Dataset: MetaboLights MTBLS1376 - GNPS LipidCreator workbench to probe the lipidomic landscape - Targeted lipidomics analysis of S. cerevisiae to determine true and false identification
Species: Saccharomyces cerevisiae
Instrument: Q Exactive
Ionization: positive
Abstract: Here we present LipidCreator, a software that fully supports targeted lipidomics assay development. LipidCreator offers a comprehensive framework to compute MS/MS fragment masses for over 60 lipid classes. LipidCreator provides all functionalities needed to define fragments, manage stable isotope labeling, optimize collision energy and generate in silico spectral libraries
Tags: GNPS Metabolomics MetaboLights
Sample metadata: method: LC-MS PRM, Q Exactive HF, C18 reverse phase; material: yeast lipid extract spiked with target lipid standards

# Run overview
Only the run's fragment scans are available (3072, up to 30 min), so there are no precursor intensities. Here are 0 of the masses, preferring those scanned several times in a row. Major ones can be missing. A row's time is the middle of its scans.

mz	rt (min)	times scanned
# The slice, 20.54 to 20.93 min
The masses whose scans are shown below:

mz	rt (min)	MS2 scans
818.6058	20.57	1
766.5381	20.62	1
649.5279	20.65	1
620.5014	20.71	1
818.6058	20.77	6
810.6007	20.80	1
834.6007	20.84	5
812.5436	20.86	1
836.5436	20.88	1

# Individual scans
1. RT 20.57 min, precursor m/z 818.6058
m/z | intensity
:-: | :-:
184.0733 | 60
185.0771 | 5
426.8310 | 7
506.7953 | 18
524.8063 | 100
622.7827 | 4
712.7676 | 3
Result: ether phosphatidylcholine; PC O-40:7; C48H84NO7P; [M+H]+.

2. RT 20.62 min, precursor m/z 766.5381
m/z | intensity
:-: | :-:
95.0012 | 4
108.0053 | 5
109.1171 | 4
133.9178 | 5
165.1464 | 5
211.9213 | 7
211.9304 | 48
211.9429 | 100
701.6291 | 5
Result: Tentative composition C43H77NO8P+. Some main peaks are unassigned, so the spectrum may be mixed.

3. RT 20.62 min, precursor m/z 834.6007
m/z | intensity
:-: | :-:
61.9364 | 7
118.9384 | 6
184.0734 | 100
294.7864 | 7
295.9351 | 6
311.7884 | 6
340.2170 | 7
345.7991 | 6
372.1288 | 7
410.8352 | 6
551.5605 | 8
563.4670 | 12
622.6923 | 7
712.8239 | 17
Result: [M+H]+ of PC 40:6, C48H84NO8P (rule-based lipid annotation).
Annotated peaks: m/z 563.4670 C35H63O5+

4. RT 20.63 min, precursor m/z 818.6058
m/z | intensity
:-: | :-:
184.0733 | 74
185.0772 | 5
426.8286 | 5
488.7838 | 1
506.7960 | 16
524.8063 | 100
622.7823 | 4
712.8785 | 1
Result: Lipid: PC O-40:7 (C48H84NO7P, [M+H]+). Only the total of carbons and double bonds is known.

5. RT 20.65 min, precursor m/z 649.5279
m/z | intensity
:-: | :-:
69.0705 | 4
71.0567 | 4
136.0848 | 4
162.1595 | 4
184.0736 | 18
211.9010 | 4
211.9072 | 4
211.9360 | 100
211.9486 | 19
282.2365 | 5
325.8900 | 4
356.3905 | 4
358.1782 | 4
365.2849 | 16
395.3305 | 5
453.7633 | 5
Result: Tentative composition C35H74N2O6P+. Some main peaks are unassigned, so the spectrum may be mixed.

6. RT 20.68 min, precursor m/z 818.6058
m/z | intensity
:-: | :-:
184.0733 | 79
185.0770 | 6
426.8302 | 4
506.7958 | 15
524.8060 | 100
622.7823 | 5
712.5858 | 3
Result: Level 3: PC O-40:7 | C48H84NO7P | [M+H]+. Sum composition; the individual chains are not resolved.

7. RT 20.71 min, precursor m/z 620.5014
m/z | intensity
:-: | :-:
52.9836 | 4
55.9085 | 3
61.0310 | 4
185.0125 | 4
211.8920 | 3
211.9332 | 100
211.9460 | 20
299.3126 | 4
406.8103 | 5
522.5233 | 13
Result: Ion formula C34H71NO6P+; adduct and structure open. Some main peaks are unassigned, so the spectrum may be mixed.

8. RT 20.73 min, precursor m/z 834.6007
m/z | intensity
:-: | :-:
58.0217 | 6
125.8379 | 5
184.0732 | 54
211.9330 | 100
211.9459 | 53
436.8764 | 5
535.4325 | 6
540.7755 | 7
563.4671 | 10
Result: Lipid: PC 40:6 (C48H84NO8P, [M+H]+). Only the total of carbons and double bonds is known.
Annotated peaks: m/z 563.4671 C35H63O5+

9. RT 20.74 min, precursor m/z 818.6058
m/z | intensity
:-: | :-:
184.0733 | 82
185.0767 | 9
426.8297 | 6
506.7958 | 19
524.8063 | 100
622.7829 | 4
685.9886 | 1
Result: ether phosphatidylcholine; PC O-40:7; C48H84NO7P; [M+H]+.

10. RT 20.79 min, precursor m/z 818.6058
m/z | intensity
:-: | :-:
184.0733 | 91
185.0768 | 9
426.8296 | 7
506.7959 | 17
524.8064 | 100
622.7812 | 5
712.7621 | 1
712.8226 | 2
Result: [M+H]+ of PC O-40:7, C48H84NO7P (rule-based lipid annotation).

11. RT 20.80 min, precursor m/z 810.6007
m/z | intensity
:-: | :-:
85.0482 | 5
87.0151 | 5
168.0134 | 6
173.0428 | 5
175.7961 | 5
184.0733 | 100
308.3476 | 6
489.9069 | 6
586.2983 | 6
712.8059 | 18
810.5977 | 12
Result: Level 3: PC 38:4 | C46H84NO8P | [M+H]+.

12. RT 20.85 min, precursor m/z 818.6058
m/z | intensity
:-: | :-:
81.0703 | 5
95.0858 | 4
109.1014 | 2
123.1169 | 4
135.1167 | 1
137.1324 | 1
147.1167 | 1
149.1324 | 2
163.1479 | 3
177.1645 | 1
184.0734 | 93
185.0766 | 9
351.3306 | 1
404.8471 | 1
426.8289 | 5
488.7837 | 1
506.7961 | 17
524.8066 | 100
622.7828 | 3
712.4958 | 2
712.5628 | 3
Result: Level 3: PC O-40:7 | C48H84NO7P | [M+H]+. Sum composition; the individual chains are not resolved.
Annotated peaks: m/z 81.0703 C6H9+ | m/z 95.0858 C7H11+

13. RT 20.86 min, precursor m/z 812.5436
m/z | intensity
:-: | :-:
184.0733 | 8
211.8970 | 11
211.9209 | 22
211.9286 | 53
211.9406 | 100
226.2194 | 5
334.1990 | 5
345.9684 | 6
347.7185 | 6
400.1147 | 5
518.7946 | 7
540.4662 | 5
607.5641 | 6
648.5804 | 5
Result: Tentative composition C44H79NO10P+. A better scan would help confirm this. Some main peaks are unassigned, so the spectrum may be mixed.

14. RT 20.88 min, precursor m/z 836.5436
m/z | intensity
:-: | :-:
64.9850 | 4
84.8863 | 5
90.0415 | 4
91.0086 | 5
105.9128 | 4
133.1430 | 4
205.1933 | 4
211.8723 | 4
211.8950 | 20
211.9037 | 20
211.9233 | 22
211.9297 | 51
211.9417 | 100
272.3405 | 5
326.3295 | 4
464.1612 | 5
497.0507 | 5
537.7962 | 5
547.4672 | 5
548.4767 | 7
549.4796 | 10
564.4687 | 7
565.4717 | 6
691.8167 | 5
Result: Tentative composition C46H79NO10P+. This spectrum alone may not be enough to confirm it. Some main peaks are unassigned, so the spectrum may be mixed.

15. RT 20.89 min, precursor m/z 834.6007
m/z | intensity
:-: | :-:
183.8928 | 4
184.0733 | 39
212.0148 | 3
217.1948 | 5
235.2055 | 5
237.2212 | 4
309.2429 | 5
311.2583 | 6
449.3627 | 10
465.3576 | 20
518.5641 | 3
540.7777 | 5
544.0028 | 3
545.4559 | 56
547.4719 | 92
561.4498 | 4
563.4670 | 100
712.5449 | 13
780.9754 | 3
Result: C48H85NO8P+; most likely C48H84NO8P as [M+H]+. No structure assigned. Confidence 0.93. Likely class: Glycerophospholipids.
Annotated peaks: m/z 217.1948 C16H25+ | m/z 235.2055 C16H27O+ | m/z 309.2429 C19H33O3+ | m/z 311.2583 C19H35O3+ | m/z 449.3627 C28H49O4+ | m/z 465.3576 C28H49O5+ | m/z 545.4559 C35H61O4+ | m/z 547.4719 C35H63O4+ | m/z 563.4670 C35H63O5+ | m/z 712.5449 C44H75NO4P+

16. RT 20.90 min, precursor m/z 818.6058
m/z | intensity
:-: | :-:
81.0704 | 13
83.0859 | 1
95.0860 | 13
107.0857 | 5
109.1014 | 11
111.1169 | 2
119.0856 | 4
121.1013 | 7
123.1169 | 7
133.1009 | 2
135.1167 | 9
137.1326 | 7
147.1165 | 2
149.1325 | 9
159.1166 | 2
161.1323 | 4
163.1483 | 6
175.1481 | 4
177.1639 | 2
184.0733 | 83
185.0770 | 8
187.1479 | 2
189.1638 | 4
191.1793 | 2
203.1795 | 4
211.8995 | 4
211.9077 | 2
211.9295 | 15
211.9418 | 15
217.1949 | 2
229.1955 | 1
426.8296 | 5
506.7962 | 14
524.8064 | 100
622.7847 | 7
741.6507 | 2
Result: ether phosphatidylcholine; PC O-40:7; C48H84NO7P; [M+H]+.
Annotated peaks: m/z 81.0704 C6H9+ | m/z 95.0860 C7H11+ | m/z 107.0857 C8H11+ | m/z 109.1014 C8H13+ | m/z 121.1013 C9H13+ | m/z 123.1169 C9H15+ | m/z 135.1167 C10H15+ | m/z 137.1326 C10H17+ | m/z 149.1325 C11H17+ | m/z 161.1323 C12H17+ | m/z 163.1483 C12H19+ | m/z 175.1481 C13H19+ | m/z 189.1638 C14H21+ | m/z 203.1795 C15H23+

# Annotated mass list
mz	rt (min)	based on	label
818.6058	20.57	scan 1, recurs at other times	PC O-40:7, C48H84NO7P [M+H]+ (perhaps background, or a peak's tail)
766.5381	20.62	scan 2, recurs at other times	tentatively C43H77NO8P+ (the spectrum may be mixed) (perhaps background, or a peak's tail)
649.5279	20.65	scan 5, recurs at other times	tentatively C35H74N2O6P+ (the spectrum may be mixed) (perhaps background, or a peak's tail)
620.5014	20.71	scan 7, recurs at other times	probably C34H71NO6P+ (the spectrum may be mixed) (perhaps background, or a peak's tail)
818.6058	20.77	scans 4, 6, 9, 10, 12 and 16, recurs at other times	PC O-40:7, C48H84NO7P [M+H]+ (perhaps background, or a peak's tail)
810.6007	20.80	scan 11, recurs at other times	PC 38:4, C46H84NO8P [M+H]+ (perhaps background, or a peak's tail)
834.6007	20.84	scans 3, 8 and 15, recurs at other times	PC 40:6, C48H84NO8P [M+H]+ (perhaps background, or a peak's tail)
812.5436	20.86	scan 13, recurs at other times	tentatively C44H79NO10P+ (the spectrum may be mixed) (perhaps background, or a peak's tail)
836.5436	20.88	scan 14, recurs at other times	tentatively C46H79NO10P+ (the spectrum may be mixed) (perhaps background, or a peak's tail)